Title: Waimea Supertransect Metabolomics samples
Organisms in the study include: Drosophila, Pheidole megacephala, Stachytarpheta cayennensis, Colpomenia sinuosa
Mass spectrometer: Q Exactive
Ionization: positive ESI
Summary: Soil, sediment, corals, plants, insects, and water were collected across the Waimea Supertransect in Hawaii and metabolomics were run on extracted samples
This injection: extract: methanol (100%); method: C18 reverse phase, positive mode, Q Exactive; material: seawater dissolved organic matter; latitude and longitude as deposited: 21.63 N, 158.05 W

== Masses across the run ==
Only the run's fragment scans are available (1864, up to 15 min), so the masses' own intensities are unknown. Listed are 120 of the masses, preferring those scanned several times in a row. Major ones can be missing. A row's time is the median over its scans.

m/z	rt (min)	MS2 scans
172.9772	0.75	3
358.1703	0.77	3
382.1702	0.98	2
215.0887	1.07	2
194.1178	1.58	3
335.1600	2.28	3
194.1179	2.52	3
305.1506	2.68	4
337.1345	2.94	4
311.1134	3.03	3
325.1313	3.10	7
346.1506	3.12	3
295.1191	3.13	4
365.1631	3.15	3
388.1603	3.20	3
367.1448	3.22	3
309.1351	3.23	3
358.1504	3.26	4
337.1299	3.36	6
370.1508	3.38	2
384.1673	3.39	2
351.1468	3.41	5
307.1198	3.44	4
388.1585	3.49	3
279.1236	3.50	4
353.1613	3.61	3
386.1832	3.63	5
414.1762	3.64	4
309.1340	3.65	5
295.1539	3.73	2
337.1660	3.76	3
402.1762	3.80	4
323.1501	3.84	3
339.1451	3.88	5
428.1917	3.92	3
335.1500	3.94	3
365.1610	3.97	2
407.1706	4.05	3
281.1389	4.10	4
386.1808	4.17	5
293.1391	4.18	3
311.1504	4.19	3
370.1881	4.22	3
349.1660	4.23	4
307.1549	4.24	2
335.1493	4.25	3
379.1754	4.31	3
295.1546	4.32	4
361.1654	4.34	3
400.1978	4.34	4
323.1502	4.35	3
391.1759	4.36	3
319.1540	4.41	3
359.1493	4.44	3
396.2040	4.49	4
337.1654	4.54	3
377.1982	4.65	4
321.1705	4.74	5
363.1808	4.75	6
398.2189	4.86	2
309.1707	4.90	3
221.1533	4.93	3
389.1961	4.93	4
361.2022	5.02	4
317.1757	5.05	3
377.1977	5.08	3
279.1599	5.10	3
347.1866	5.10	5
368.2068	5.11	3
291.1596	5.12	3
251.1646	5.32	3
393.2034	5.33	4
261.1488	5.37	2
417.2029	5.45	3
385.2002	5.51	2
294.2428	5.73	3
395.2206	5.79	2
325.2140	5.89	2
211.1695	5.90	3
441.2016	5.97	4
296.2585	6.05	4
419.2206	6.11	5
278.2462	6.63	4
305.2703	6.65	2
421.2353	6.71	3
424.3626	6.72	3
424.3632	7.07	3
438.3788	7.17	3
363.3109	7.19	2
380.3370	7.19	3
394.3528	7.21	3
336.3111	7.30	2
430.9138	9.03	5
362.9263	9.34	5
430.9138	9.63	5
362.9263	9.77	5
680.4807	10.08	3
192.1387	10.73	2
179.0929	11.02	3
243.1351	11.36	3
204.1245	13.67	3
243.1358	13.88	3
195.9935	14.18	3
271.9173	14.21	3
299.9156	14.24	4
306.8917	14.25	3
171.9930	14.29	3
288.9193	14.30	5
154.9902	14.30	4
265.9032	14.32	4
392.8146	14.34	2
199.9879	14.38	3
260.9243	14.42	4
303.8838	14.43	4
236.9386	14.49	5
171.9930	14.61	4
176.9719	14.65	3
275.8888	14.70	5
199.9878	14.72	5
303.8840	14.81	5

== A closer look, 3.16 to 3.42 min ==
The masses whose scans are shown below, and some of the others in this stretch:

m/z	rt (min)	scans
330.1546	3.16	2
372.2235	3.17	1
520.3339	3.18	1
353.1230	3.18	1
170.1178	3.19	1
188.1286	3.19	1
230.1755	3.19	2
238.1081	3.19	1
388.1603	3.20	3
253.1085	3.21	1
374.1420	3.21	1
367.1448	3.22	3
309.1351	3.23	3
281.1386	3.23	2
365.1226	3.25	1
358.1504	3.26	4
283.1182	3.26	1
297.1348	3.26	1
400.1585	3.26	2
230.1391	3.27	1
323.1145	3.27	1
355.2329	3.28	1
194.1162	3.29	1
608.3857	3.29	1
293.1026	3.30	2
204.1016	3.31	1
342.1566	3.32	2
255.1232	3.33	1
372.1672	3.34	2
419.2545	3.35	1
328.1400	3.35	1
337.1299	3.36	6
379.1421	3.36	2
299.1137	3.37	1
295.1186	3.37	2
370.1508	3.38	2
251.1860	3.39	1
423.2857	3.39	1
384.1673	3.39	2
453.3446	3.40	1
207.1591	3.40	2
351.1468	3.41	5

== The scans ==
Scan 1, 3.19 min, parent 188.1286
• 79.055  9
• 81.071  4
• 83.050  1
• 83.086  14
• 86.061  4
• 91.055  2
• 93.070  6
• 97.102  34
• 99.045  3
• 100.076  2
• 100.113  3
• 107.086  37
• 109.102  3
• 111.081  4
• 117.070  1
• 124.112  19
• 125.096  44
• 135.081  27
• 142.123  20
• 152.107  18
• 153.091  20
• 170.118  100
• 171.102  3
[M+H]+ of C9H17NO3; best candidate, uncertain: 9-amino-9-oxononanoic acid, NC(=O)CCCCCCCC(=O)O. Likely class: Fatty Acyls.
Annotated peaks: 79.055 C6H7+; 83.086 C6H11+; 93.070 C7H9+; 97.102 C7H13+ loss of C2H5NO3; 107.086 C8H11+; 124.112 C8H14N+ loss of CH2O2 + H2O; 125.096 C8H13O+ loss of CH5NO2; 135.081 C9H11O+ loss of 2 H2O + NH3; 142.123 C8H16NO+ loss of CH2O2; 152.107 C9H14NO+ loss of 2 H2O; 153.091 C9H13O2+ loss of H2O + NH3; 170.118 C9H16NO2+ loss of H2O
Ranked candidates for C9H17NO3 [M+H]+: 0.53 9-amino-9-oxononanoic acid, NC(=O)CCCCCCCC(=O)O; 0.07 8-amino-7-oxononanoic acid, CC(N)C(=O)CCCCCC(=O)O; 0.05 8-amino-2-methyl-8-oxooctanoic acid, CC(CCCCCC(N)=O)C(=O)O; 0.35 not listed

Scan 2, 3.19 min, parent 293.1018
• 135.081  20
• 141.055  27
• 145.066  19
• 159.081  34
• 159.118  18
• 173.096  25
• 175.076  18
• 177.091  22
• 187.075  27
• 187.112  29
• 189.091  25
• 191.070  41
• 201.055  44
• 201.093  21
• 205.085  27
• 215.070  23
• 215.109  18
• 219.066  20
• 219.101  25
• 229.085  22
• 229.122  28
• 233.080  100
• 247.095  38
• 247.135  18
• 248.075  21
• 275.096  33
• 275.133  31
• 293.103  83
The ion is C15H17O6+.
Annotated peaks: 135.081 C9H11O+; 141.055 C7H9O3+; 145.066 C10H9O+; 159.081 C11H11O+; 159.118 C12H15+; 173.096 C12H13O+; 175.076 C11H11O2+; 177.091 C11H13O2+; 187.075 C12H11O2+; 187.112 C13H15O+; 189.091 C12H13O2+; 191.070 C11H11O3+; 201.055 C12H9O3+ loss of C3H8O3; 201.093 C13H13O2+ loss of C2H4O4; 215.070 C13H11O3+ loss of C2H6O3; 215.109 C14H15O2+ loss of CH2O4; 219.066 C12H11O4+ loss of C3H6O2; 293.103 C15H17O6+ (precursor)

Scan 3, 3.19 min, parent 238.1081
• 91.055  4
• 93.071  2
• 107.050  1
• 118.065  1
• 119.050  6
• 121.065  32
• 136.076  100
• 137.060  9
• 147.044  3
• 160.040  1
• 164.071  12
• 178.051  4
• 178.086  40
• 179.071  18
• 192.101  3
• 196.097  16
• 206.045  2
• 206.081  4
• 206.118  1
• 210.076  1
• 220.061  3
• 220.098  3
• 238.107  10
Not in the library, but it fragments like 3-hydroxypentanoyl tyrosine (CCC(O)CC(=O)NC(Cc1ccc(O)cc1)C(=O)O) offset by -44.0262 = -C2H4O. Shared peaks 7, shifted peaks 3. So [M+H]+ of C12H15NO4. The link is tentative.
Annotated peaks: 91.055 C7H7+; 107.050 C7H7O+; 119.050 C8H7O+; 136.076 C8H10NO+; 137.060 C8H9O2+; 147.044 C9H7O2+ loss of C3H9NO2; 178.051 C9H8NO3+ loss of C3H8O; 178.086 C10H12NO2+ loss of C2H4O2; 179.071 C10H11O3+ loss of C2H5NO; 196.097 C10H14NO3+ loss of C2H2O; 206.081 C11H12NO3+ loss of CH4O; 238.107 C12H16NO4+ (precursor)

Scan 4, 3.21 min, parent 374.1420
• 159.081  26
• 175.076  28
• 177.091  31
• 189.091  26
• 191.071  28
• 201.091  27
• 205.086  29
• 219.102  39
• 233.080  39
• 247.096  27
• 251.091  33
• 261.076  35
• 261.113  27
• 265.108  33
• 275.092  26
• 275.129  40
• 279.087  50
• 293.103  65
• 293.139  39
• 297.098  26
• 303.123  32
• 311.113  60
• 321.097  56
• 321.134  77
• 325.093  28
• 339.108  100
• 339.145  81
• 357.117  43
The ion is C14H25NNaO9+. This ion alone may not settle the call.
Annotated peaks: 159.081 C11H11O+; 175.076 C11H11O2+; 177.091 C11H13O2+; 189.091 C12H13O2+; 191.071 C11H11O3+; 201.091 C13H13O2+; 205.086 C12H13O3+; 219.102 C13H15O3+; 279.087 C14H15O6+; 297.098 C14H17O7+; 357.117 C14H22NaO9+ loss of NH3

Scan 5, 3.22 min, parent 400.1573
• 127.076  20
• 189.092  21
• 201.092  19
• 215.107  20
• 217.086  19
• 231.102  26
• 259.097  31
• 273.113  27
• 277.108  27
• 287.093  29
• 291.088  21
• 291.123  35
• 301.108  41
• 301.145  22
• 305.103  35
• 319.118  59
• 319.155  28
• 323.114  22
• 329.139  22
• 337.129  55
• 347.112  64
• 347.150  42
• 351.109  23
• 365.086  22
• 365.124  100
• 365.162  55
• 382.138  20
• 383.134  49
Small ions: 127.076 C7H11O2+.

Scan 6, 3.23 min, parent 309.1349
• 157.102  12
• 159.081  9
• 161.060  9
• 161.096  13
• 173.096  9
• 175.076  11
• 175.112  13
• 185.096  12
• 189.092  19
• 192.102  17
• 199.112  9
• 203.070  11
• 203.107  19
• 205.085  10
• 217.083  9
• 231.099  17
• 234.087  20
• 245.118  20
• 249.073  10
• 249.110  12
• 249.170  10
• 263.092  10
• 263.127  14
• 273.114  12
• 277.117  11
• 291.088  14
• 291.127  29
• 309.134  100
The ion is C16H21O6+. A better scan would help confirm this.
Annotated peaks: 157.102 C12H13+; 159.081 C11H11O+; 161.060 C10H9O2+; 161.096 C11H13O+; 173.096 C12H13O+; 175.076 C11H11O2+; 175.112 C12H15O+; 185.096 C13H13O+; 189.092 C12H13O2+; 199.112 C14H15O+; 203.107 C13H15O2+; 245.118 C15H17O3+ loss of CH2O2 + H2O; 263.092 C14H15O5+ loss of C2H6O; 273.114 C16H17O4+ loss of 2 H2O; 309.134 C16H21O6+ (precursor)

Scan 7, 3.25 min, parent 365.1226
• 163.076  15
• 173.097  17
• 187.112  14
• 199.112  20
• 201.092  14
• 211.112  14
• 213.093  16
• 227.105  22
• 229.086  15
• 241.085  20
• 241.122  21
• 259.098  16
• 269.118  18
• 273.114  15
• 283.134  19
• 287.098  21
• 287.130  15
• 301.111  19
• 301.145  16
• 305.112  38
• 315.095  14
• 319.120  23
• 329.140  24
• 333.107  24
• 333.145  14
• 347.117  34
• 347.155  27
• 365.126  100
Probably not a sample metabolite as such: calcium adduct ion, CaC16H25N2O3S+.

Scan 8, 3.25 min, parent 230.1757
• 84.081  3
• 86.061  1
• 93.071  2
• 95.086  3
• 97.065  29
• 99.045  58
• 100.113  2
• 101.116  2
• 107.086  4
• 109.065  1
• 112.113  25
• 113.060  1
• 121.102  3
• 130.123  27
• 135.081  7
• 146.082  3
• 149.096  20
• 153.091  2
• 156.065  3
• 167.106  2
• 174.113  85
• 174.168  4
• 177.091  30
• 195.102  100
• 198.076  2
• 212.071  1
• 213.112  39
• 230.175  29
The ion is C12H24NO3+.
Annotated peaks: 97.065 C6H9O+; 99.045 C5H7O2+; 107.086 C8H11+; 112.113 C7H14N+; 130.123 C7H16NO+; 135.081 C9H11O+; 149.096 C10H13O+; 174.113 C8H16NO3+ loss of C4H8; 230.175 C12H24NO3+ (precursor)

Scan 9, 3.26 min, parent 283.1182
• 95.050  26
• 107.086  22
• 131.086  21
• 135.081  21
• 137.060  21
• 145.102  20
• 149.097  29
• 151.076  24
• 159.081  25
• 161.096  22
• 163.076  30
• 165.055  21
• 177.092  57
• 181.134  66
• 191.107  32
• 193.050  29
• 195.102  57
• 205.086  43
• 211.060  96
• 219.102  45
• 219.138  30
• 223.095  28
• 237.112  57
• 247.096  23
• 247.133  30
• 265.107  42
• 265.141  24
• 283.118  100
Neutral losses: CH2O2 + H2O to 219.102, C5H8O4 to 151.076, C6H10O4 to 137.060, C6H8O6 to 107.086. Small ions: 145.102 C11H13+, 135.081 C9H11O+, 131.086 C10H11+, 107.086 C8H11+, 95.050 C6H7O+.

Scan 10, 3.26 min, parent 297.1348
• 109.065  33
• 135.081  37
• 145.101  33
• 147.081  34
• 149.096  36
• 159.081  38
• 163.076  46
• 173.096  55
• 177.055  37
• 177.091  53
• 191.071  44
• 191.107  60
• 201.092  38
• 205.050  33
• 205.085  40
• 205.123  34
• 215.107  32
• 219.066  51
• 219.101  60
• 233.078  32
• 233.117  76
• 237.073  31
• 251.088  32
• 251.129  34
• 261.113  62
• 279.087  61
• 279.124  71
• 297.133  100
Best ion formula, uncertain: C15H21O6+.
Annotated peaks: 109.065 C7H9O+; 135.081 C9H11O+; 145.101 C11H13+; 147.081 C10H11O+; 149.096 C10H13O+; 159.081 C11H11O+; 163.076 C10H11O2+; 173.096 C12H13O+; 177.055 C10H9O3+; 177.091 C11H13O2+; 191.071 C11H11O3+; 191.107 C12H15O2+; 201.092 C13H13O2+; 205.123 C13H17O2+ loss of C2H4O4; 215.107 C14H15O2+; 219.066 C12H11O4+; 233.117 C14H17O3+ loss of CH2O2 + H2O; 251.129 C14H19O4+ loss of CH2O2; 261.113 C15H17O4+ loss of 2 H2O; 279.124 C15H19O5+ loss of H2O; 297.133 C15H21O6+ (precursor)

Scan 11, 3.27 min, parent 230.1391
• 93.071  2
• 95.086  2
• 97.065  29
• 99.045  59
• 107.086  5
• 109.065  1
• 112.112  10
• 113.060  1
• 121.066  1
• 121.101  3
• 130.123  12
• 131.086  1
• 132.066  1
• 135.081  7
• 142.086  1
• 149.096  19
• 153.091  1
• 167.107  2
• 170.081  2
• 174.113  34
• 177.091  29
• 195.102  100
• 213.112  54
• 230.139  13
The ion is C11H20NO4+.
Annotated peaks: 97.065 C6H9O+; 99.045 C5H7O2+; 107.086 C8H11+; 135.081 C9H11O+; 149.096 C10H13O+; 174.113 C8H16NO3+ loss of C3H4O; 177.091 C11H13O2+ loss of 2 H2O + NH3; 195.102 C11H15O3+ loss of H2O + NH3; 213.112 C11H17O4+ loss of NH3; 230.139 C11H20NO4+ (precursor)

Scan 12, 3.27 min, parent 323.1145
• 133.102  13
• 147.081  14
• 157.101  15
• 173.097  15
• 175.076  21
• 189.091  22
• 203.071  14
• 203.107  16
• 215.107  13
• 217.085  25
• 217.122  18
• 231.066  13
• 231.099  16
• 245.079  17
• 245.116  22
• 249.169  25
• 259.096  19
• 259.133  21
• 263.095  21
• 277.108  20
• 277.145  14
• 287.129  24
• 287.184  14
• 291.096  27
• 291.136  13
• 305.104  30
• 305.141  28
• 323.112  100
Best ion formula, uncertain: C16H19O7+. A better scan would help confirm this.
Annotated peaks: 133.102 C10H13+; 147.081 C10H11O+; 157.101 C12H13+; 173.097 C12H13O+; 175.076 C11H11O2+; 189.091 C12H13O2+; 203.071 C12H11O3+; 203.107 C13H15O2+; 215.107 C14H15O2+; 231.066 C13H11O4+ loss of C3H8O3; 277.108 C15H17O5+ loss of CH2O2; 305.104 C16H17O6+ loss of H2O; 323.112 C16H19O7+ (precursor)

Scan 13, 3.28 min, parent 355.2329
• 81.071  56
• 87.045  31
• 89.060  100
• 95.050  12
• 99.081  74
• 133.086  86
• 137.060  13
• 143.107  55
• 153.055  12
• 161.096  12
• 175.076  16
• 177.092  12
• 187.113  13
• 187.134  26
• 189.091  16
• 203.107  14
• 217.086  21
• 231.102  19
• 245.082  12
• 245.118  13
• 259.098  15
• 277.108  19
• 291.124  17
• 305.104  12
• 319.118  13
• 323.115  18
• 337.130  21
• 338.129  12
Ion C16H35O8+, likely [M+H]+ of C16H34O8; structure open.
Annotated peaks: 81.071 C6H9+; 87.045 C4H7O2+; 89.060 C4H9O2+; 95.050 C6H7O+; 99.081 C6H11O+; 133.086 C6H13O3+; 137.060 C8H9O2+; 143.107 C8H15O2+; 153.055 C8H9O3+; 161.096 C11H13O+; 175.076 C11H11O2+; 177.092 C11H13O2+; 187.113 C13H15O+; 187.134 C10H19O3+; 189.091 C12H13O2+

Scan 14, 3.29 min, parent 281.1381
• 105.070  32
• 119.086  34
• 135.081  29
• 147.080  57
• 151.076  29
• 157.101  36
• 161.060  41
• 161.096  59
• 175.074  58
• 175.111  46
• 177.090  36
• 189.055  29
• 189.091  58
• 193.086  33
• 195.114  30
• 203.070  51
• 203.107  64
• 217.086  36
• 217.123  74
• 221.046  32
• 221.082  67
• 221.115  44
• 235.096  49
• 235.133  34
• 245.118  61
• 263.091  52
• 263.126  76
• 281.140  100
Ion C15H21O5+, likely [M+H]+ of C15H20O5; structure open.
Annotated peaks: 105.070 C8H9+; 119.086 C9H11+; 135.081 C9H11O+; 147.080 C10H11O+; 151.076 C9H11O2+; 157.101 C12H13+; 161.060 C10H9O2+; 161.096 C11H13O+; 175.111 C12H15O+; 189.091 C12H13O2+ loss of C3H8O3; 193.086 C11H13O3+ loss of C4H8O2; 203.107 C13H15O2+ loss of C2H6O3; 217.086 C13H13O3+; 217.123 C14H17O2+ loss of CH2O2 + H2O; 221.082 C12H13O4+ loss of C3H8O; 235.096 C13H15O4+ loss of C2H6O; 235.133 C14H19O3+ loss of CH2O2; 245.118 C15H17O3+ loss of 2 H2O; 281.140 C15H21O5+ (precursor)

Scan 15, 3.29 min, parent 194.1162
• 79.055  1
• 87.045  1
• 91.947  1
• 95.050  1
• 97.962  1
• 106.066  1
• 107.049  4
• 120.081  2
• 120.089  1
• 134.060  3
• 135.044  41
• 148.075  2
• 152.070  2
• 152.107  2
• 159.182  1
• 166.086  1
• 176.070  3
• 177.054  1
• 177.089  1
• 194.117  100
Best ion formula, uncertain: C9H17NNaO2+. This ion alone may not settle the call.

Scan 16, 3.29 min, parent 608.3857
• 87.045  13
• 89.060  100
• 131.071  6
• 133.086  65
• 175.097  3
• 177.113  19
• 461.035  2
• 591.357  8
Level 3: C26H54O14 | [M+NH4]+ | HO-PEG13-OH or isomer | OCCOCCOCCOCCOCCOCCOCCOCCOCCOCCOCCOCCOCCO.
Annotated peaks: 87.045 C4H7O2+; 89.060 C4H9O2+; 133.086 C6H13O3+; 177.113 C8H17O4+

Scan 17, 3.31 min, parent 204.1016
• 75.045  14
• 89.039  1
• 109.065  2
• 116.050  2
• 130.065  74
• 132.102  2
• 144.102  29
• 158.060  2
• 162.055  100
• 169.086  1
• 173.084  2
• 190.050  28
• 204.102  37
The ion is C12H14NO2+.
Annotated peaks: 75.045 C3H7O2+; 130.065 C9H8N+ loss of C3H6O2; 162.055 C9H8NO2+ loss of C3H6; 204.102 C12H14NO2+ (precursor)

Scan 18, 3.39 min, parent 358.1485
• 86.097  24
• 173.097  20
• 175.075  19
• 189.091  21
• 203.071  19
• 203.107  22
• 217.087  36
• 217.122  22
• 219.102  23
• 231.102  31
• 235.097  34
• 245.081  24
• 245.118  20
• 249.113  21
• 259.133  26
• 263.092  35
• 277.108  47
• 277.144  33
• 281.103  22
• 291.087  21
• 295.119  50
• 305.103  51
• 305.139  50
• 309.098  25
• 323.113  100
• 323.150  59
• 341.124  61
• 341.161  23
The ion is C16H24NO8+.
Annotated peaks: 173.097 C12H13O+; 175.075 C11H11O2+; 189.091 C12H13O2+; 203.107 C13H15O2+; 217.087 C13H13O3+; 219.102 C13H15O3+; 231.102 C14H15O3+; 235.097 C13H15O4+; 245.081 C14H13O4+; 245.118 C15H17O3+; 249.113 C14H17O4+; 263.092 C14H15O5+; 277.108 C15H17O5+; 281.103 C14H17O6+ loss of C2H7NO2; 291.087 C15H15O6+; 295.119 C15H19O6+ loss of CH5NO2; 305.103 C16H17O6+ loss of 2 H2O + NH3; 309.098 C15H17O7+; 323.113 C16H19O7+ loss of H2O + NH3; 341.124 C16H21O8+ loss of NH3

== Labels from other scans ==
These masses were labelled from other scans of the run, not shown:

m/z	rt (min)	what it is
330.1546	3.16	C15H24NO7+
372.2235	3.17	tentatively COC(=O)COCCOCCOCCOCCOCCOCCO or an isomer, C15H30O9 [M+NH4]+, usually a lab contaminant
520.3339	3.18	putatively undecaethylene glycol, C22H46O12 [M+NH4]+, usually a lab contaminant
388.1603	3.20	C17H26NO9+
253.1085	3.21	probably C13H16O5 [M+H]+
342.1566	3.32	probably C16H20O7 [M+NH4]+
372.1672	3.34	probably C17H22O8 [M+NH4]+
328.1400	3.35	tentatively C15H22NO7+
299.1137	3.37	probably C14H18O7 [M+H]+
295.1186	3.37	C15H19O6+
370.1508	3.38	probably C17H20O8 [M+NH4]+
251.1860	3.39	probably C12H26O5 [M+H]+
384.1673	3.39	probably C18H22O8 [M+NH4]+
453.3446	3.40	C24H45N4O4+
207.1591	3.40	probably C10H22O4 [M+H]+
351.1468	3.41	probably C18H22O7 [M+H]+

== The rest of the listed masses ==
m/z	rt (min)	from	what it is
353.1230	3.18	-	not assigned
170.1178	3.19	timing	probably [M+H-H2O]+ of the molecule that gives 188.1286 (tentatively 9-amino-9-oxononanoic acid)
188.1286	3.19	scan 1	tentatively 9-amino-9-oxononanoic acid, C9H17NO3 [M+H]+
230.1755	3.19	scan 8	C12H24NO3+
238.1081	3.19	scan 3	probably C12H15NO4 [M+H]+
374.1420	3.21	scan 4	probably C14H25NNaO9+
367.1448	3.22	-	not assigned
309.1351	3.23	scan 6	probably C16H21O6+
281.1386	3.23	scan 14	probably C15H20O5 [M+H]+
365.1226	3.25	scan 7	probably a calcium adduct ion
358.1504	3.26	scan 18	C16H24NO8+
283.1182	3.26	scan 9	not assigned
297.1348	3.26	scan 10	tentatively C15H21O6+
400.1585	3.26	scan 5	not assigned
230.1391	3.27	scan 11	C11H20NO4+
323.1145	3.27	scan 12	tentatively C16H19O7+
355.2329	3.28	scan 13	probably C16H34O8 [M+H]+
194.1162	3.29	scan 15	tentatively C9H17NNaO2+
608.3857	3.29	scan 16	tentatively HO-PEG13-OH or an isomer, C26H54O14 [M+NH4]+, usually a lab contaminant
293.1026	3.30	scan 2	C15H17O6+
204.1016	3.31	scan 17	C12H14NO2+
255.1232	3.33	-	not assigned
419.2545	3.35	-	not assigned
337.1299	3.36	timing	probably [M+H-H2O]+ of the molecule that gives 372.1672 (C17H22O8)
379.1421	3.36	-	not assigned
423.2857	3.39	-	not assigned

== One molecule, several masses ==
- At 3.19 min, 2 masses probably come from one molecule, tentatively 9-amino-9-oxononanoic acid (C9H17NO3): 188.1286 [M+H]+ and 170.1178 [M+H-H2O]+.
- At 3.34 min, 2 masses probably come from one molecule, C17H22O8: 372.1672 [M+NH4]+ and 337.1299 [M+H-H2O]+.